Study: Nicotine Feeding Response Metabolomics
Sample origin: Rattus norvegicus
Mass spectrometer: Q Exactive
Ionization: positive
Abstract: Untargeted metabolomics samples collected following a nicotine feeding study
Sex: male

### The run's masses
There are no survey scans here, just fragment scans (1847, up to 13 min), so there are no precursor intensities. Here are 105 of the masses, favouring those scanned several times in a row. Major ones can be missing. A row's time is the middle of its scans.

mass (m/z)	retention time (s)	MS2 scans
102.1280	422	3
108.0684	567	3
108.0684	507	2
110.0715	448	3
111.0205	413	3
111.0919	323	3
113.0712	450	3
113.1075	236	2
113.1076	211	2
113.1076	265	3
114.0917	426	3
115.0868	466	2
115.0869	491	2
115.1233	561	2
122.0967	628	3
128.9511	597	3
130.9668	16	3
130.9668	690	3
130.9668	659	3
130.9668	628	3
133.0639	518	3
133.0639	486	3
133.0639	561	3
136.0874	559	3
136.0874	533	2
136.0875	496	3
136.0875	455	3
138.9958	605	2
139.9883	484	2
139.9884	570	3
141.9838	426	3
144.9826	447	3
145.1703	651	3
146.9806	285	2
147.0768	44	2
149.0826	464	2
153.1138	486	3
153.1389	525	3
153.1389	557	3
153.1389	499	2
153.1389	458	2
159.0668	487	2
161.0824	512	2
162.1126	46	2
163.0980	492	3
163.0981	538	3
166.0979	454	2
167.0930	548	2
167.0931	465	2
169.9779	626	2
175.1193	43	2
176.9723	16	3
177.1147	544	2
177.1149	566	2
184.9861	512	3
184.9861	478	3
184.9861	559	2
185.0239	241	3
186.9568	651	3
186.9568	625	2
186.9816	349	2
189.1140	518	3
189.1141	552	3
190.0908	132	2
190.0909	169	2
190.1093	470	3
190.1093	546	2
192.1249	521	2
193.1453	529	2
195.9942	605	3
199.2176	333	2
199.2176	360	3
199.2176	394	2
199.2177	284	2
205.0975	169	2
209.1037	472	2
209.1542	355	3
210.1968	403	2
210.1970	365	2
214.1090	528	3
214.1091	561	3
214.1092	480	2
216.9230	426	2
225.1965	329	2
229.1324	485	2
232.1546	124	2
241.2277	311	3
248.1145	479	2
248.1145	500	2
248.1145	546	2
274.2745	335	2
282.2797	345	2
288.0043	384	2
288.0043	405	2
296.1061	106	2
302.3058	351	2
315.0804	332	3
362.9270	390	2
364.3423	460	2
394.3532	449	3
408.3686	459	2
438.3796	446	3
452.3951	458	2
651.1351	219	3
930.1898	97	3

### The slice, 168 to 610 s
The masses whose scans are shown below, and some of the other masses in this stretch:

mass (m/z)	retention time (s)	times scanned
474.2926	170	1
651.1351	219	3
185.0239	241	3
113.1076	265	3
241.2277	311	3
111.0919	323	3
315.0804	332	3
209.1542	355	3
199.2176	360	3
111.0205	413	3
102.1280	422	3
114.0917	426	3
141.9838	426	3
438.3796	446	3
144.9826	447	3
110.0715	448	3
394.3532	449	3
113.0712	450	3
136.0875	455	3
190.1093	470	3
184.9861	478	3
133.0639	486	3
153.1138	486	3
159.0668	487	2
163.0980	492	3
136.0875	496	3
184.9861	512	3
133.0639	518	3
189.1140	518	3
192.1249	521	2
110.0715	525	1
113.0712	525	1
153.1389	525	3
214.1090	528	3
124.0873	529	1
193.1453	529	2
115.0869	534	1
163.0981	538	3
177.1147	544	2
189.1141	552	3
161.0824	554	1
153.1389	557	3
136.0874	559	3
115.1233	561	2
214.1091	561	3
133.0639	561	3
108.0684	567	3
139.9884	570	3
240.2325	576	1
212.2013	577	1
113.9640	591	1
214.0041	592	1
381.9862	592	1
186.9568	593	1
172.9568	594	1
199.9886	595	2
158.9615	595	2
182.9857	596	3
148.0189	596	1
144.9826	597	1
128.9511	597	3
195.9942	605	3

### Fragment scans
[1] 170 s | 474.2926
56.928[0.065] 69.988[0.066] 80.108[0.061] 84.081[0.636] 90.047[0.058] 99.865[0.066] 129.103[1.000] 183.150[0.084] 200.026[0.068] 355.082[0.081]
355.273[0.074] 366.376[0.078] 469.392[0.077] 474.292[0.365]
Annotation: Best ion formula, uncertain: C21H40N5O7+.
Annotated peaks:
  84.081: C5H10N+
  129.103: C6H13N2O+
  183.150: C10H19N2O+
  474.292: C21H40N5O7+ (precursor)
Ranked candidates for C21H39N5O7 [M+H]+:
  CC(C)C(NC(=O)C(N)CCCCN)C(=O)NC(C(=O)NC(CCC(=O)O)C(=O)O)C(C)C, p=0.16
  other, p=0.84

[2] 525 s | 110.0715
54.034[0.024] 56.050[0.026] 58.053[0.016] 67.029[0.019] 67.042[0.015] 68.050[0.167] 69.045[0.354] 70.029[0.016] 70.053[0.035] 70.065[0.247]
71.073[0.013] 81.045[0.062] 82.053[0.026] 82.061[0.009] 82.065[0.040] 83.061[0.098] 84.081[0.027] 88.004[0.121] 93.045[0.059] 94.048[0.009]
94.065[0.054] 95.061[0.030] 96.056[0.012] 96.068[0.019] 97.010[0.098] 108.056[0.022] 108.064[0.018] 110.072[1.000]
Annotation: The ion is C5H8N3+.
Annotated peaks:
  54.034: C3H4N+ loss of C2H4N2
  56.050: C3H6N+ loss of C2H2N2
  67.029: C3H3N2+ loss of C2H5N
  68.050: C4H6N+ loss of CH2N2
  69.045: C3H5N2+ loss of C2H3N
  70.065: C4H8N+ loss of CN2
  81.045: C4H5N2+ loss of CH3N
  83.061: C4H7N2+ loss of HCN
  93.045: C5H5N2+ loss of NH3
  110.072: C5H8N3+ (precursor)

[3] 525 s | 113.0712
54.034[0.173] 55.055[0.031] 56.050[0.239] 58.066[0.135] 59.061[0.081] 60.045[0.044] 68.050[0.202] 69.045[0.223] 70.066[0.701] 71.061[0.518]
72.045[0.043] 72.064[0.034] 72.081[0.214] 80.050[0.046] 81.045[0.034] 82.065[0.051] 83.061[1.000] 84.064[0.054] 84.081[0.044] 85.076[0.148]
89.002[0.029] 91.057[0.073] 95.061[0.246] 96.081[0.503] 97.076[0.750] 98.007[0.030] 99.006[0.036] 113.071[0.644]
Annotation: The ion is C5H9N2O+.
Annotated peaks:
  54.034: C3H4N+ loss of C2H5NO
  56.050: C3H6N+ loss of C2H3NO
  58.066: C3H8N+ loss of C2HNO
  59.061: C2H7N2+ loss of C3H2O
  60.045: C2H6NO+ loss of C3H3N
  68.050: C4H6N+ loss of CH3NO
  69.045: C3H5N2+ loss of C2H4O
  70.066: C4H8N+ loss of HNCO
  71.061: C3H7N2+ loss of C2H2O
  72.045: C3H6NO+ loss of C2H3N
  83.061: C4H7N2+ loss of CH2O
  85.076: C4H9N2+ loss of CO
  95.061: C5H7N2+ loss of H2O
  113.071: C5H9N2O+ (precursor)

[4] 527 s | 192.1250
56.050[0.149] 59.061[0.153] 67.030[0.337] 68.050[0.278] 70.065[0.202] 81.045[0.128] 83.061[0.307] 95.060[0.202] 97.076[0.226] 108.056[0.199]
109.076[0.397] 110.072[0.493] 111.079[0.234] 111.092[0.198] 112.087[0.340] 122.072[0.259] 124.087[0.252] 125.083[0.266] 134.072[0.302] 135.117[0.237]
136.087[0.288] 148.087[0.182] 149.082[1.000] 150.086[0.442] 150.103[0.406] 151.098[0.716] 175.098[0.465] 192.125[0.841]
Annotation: The ion is C9H14N5+.
Annotated peaks:
  56.050: C3H6N+
  59.061: C2H7N2+
  67.030: C3H3N2+
  68.050: C4H6N+
  70.065: C4H8N+
  81.045: C4H5N2+
  83.061: C4H7N2+
  95.060: C5H7N2+ loss of C4H7N3
  97.076: C5H9N2+ loss of C4H5N3
  108.056: C5H6N3+ loss of C4H8N2
  109.076: C6H9N2+ loss of C3H5N3
  110.072: C5H8N3+ loss of C4H6N2
  111.092: C6H11N2+ loss of C3H3N3
  112.087: C5H10N3+ loss of C4H4N2
  122.072: C6H8N3+ loss of C3H6N2
  124.087: C6H10N3+ loss of C3H4N2
  125.083: C5H9N4+ loss of C4H5N
  134.072: C7H8N3+ loss of C2H6N2
  136.087: C7H10N3+ loss of C2H4N2
  148.087: C8H10N3+ loss of CH4N2
  149.082: C7H9N4+ loss of C2H5N
  150.103: C8H12N3+ loss of CH2N2
  151.098: C7H11N4+ loss of C2H3N
  175.098: C9H11N4+ loss of NH3
  192.125: C9H14N5+ (precursor)

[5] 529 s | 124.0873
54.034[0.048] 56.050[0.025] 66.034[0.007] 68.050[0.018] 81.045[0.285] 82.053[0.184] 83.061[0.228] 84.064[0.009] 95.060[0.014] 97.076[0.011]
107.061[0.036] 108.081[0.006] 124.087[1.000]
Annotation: The ion is C6H10N3+.
Annotated peaks:
  54.034: C3H4N+ loss of C3H6N2
  56.050: C3H6N+ loss of C3H4N2
  68.050: C4H6N+ loss of C2H4N2
  81.045: C4H5N2+ loss of C2H5N
  83.061: C4H7N2+ loss of C2H3N
  95.060: C5H7N2+ loss of CH3N
  107.061: C6H7N2+ loss of NH3
  124.087: C6H10N3+ (precursor)

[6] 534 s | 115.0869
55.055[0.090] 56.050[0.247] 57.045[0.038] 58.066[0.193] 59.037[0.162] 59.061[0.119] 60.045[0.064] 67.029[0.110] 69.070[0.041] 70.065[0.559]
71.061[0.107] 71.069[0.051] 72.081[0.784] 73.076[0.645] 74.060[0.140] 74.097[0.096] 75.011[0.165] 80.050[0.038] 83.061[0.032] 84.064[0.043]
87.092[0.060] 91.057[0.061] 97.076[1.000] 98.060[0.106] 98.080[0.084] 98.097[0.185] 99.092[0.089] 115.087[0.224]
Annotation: C5H11N2O+; most likely C5H10N2O as [M+H]+. No structure assigned.
Annotated peaks:
  55.055: C4H7+ loss of CH4N2O
  56.050: C3H6N+ loss of C2H5NO
  58.066: C3H8N+ loss of C2H3NO
  59.061: C2H7N2+ loss of C3H4O
  60.045: C2H6NO+ loss of C3H5N
  67.029: C3H3N2+
  70.065: C4H8N+ loss of CH3NO
  71.061: C3H7N2+ loss of C2H4O
  72.081: C4H10N+ loss of HNCO
  73.076: C3H9N2+ loss of C2H2O
  74.060: C3H8NO+ loss of C2H3N
  87.092: C4H11N2+ loss of CO
  97.076: C5H9N2+ loss of H2O
  98.060: C5H8NO+ loss of NH3
  115.087: C5H11N2O+ (precursor)

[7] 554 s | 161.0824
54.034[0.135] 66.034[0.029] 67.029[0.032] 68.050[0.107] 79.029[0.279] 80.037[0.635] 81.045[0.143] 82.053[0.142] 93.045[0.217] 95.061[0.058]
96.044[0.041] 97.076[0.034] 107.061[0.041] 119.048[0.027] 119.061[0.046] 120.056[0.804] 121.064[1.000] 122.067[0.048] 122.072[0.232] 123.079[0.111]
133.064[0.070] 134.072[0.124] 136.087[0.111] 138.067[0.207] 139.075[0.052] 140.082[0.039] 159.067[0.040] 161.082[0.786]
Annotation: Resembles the [M+H-H2O]+ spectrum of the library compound (CCc1noc(C2CN=CNC2)n1, m/z 163.0978); the precursor differs by -H2. 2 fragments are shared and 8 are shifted. That gives C8H9N4+. The link is tentative.
Annotated peaks:
  54.034: C3H4N+
  79.029: C4H3N2+ loss of C4H6N2
  80.037: C4H4N2+•
  81.045: C4H5N2+ loss of C4H4N2
  93.045: C5H5N2+ loss of C3H4N2
  95.061: C5H7N2+ loss of C3H2N2
  119.061: C7H7N2+ loss of CH2N2
  120.056: C6H6N3+ loss of C2H3N
  121.064: C6H7N3+•
  122.072: C6H8N3+ loss of C2HN
  134.072: C7H8N3+ loss of HCN
  161.082: C8H9N4+ (precursor)

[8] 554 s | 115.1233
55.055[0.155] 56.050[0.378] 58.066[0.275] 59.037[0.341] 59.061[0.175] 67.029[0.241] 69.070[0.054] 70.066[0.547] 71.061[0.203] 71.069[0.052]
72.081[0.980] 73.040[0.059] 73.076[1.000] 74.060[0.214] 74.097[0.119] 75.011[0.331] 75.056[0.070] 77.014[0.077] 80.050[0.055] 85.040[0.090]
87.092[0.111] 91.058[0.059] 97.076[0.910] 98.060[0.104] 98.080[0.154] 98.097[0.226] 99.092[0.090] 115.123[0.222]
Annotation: C6H15N2+; most likely C6H14N2 as [M+H]+. No structure assigned.
Annotated peaks:
  55.055: C4H7+ loss of C2H8N2
  56.050: C3H6N+ loss of C3H9N
  58.066: C3H8N+ loss of C3H7N
  59.061: C2H7N2+ loss of C4H8
  69.070: C5H9+ loss of CH6N2
  70.066: C4H8N+ loss of C2H7N
  71.061: C3H7N2+ loss of C3H8
  72.081: C4H10N+ loss of C2H5N
  73.076: C3H9N2+ loss of C3H6
  74.097: C4H12N+ loss of C2H3N
  87.092: C4H11N2+ loss of C2H4
  98.097: C6H12N+ loss of NH3
  99.092: C5H11N2+ loss of CH4
  115.123: C6H15N2+ (precursor)

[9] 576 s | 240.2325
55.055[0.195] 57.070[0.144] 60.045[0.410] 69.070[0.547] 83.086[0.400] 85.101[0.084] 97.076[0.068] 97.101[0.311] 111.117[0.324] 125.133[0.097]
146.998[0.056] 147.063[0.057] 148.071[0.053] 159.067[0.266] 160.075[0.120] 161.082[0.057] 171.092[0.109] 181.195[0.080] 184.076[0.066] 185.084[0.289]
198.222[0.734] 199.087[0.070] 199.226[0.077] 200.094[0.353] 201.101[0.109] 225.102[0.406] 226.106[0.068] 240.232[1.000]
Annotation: The ion is C15H30NO+.
Annotated peaks:
  55.055: C4H7+
  57.070: C4H9+
  60.045: C2H6NO+
  69.070: C5H9+
  83.086: C6H11+
  85.101: C6H13+
  97.101: C7H13+
  111.117: C8H15+
  125.133: C9H17+
  181.195: C13H25+ loss of C2H5NO
  198.222: C13H28N+ loss of C2H2O
  240.232: C15H30NO+ (precursor)

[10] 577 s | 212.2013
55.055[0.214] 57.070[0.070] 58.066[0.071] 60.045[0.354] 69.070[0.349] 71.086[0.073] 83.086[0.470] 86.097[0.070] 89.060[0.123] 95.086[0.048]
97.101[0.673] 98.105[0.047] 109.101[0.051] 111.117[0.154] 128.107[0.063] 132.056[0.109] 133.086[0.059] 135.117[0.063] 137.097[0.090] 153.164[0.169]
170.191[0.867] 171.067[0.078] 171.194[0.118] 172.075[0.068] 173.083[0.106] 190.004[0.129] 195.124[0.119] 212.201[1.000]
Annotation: The ion is C13H26NO+.
Annotated peaks:
  55.055: C4H7+
  57.070: C4H9+
  58.066: C3H8N+
  60.045: C2H6NO+
  69.070: C5H9+
  71.086: C5H11+
  83.086: C6H11+
  86.097: C5H12N+
  95.086: C7H11+
  97.101: C7H13+
  109.101: C8H13+
  111.117: C8H15+
  128.107: C7H14NO+ loss of C6H12
  135.117: C10H15+
  153.164: C11H21+ loss of C2H5NO
  170.191: C11H24N+ loss of C2H2O
  212.201: C13H26NO+ (precursor)

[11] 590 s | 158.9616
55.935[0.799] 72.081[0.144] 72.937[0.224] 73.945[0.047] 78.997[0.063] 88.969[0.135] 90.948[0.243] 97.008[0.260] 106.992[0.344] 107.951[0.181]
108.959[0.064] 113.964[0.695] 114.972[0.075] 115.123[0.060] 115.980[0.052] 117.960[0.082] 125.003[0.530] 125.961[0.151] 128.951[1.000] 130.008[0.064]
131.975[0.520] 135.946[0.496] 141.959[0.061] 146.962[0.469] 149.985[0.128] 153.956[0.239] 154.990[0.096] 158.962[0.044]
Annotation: Reads as salt cluster ion.

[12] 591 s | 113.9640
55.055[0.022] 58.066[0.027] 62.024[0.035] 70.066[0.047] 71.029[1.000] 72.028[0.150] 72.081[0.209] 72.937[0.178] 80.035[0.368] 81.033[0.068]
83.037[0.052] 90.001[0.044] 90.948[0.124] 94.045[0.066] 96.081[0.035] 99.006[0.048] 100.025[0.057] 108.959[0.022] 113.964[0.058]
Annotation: No formula scored well. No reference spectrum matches.

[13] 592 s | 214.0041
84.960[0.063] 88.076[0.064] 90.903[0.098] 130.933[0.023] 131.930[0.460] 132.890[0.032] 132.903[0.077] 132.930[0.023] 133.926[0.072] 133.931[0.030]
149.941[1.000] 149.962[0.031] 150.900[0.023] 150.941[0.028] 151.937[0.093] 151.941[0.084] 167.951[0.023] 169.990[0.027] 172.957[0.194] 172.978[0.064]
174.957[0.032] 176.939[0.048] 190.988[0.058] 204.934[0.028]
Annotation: Reads as inorganic or metal-containing ion.

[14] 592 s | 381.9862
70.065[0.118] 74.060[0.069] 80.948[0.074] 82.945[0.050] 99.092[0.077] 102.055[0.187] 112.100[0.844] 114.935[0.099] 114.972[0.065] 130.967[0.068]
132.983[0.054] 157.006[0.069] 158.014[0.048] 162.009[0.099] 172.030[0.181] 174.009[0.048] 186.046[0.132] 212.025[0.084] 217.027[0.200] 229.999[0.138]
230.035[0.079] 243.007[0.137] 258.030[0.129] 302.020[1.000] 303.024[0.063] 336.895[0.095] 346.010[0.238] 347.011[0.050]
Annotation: Likely iron adduct ion: FeC13H12NO9+.

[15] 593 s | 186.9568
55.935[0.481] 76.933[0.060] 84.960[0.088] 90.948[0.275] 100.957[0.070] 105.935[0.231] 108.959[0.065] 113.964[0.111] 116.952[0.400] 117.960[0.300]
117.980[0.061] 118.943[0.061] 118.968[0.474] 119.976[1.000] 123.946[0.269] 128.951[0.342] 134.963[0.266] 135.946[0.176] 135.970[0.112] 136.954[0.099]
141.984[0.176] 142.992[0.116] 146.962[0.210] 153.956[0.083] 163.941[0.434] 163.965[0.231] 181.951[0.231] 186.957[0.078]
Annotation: Reads as inorganic or metal-containing ion.

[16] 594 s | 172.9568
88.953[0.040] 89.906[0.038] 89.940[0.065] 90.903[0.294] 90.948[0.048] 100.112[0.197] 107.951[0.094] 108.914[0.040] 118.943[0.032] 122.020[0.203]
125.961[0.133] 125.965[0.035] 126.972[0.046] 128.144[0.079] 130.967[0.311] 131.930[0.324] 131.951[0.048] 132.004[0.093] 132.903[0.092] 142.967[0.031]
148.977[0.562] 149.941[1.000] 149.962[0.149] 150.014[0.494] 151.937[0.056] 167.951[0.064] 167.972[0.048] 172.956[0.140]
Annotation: Reads as inorganic or metal-containing ion.

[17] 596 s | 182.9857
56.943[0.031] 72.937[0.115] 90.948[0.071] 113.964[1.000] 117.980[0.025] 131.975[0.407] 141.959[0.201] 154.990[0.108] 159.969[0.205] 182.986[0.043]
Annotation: Reads as inorganic or metal-containing ion.

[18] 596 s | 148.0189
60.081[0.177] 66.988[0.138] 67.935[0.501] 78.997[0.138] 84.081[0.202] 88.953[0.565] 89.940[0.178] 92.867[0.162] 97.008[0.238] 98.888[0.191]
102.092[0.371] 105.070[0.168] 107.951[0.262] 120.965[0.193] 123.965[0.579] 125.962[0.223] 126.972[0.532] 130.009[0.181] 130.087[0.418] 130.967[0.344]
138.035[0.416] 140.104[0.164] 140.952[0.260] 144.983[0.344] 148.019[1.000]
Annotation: Reads as inorganic or metal-containing ion.

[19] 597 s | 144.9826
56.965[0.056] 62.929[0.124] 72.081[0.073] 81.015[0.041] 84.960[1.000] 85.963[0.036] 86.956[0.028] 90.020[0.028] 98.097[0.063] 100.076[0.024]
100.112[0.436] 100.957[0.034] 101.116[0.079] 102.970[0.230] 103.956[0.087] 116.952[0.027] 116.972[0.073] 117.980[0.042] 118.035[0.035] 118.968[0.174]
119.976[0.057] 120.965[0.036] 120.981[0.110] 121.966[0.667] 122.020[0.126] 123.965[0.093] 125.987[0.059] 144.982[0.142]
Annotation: Reads as inorganic or metal-containing ion.

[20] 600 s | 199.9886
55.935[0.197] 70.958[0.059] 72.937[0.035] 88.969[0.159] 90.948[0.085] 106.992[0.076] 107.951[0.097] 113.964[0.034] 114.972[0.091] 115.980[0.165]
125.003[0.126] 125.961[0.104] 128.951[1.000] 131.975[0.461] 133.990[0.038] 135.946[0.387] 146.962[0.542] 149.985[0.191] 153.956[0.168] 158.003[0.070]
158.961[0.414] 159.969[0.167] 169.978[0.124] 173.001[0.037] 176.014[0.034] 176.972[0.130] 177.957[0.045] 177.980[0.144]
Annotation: Reads as inorganic or metal-containing ion.

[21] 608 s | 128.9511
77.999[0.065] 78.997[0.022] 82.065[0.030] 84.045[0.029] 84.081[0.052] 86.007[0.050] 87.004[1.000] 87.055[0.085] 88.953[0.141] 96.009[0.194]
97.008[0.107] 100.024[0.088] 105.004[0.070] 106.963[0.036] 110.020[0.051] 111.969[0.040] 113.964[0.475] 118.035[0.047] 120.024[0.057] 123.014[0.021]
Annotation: No formula scored well. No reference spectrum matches.

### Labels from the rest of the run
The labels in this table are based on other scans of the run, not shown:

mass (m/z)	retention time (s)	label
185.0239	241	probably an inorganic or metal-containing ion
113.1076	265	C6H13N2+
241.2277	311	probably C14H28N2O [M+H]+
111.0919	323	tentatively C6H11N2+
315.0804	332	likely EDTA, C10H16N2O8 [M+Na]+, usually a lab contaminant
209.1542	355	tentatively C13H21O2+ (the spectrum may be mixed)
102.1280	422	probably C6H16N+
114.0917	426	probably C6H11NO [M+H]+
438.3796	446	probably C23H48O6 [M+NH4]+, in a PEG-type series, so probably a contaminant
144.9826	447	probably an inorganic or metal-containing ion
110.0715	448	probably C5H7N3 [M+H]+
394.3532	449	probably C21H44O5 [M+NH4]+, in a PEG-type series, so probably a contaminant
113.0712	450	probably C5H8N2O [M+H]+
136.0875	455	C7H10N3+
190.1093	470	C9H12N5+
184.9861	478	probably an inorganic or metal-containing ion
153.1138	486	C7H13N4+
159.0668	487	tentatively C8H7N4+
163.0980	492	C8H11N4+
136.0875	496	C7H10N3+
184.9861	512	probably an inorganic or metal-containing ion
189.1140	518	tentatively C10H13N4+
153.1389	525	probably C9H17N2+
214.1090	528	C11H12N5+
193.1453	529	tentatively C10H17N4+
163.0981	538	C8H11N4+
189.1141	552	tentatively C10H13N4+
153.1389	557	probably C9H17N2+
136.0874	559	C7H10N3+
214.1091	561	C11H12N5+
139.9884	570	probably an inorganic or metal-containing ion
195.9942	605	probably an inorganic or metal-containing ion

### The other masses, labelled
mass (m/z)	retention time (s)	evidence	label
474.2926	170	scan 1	tentatively C21H40N5O7+
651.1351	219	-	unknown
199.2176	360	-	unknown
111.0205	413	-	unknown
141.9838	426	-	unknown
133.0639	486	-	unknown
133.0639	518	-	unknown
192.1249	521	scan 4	C9H14N5+
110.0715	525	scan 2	C5H8N3+
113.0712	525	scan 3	C5H9N2O+
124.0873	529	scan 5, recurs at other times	C6H10N3+ (perhaps background, or a peak's tail)
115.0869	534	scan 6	probably C5H10N2O [M+H]+
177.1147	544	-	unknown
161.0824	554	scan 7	C8H9N4+
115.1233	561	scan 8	probably C6H14N2 [M+H]+
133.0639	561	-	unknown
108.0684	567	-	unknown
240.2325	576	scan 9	C15H30NO+
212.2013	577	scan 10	C13H26NO+
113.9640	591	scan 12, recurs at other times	unknown (perhaps background, or a peak's tail)
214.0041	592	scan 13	probably an inorganic or metal-containing ion
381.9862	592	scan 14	probably an iron adduct ion
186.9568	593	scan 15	probably an inorganic or metal-containing ion
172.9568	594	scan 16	probably an inorganic or metal-containing ion
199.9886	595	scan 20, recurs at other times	probably an inorganic or metal-containing ion (perhaps background, or a peak's tail)
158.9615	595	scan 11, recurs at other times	probably a salt cluster ion (perhaps background, or a peak's tail)
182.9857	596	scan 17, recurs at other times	probably an inorganic or metal-containing ion (perhaps background, or a peak's tail)
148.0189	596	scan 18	probably an inorganic or metal-containing ion
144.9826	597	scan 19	probably an inorganic or metal-containing ion
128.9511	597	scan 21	unknown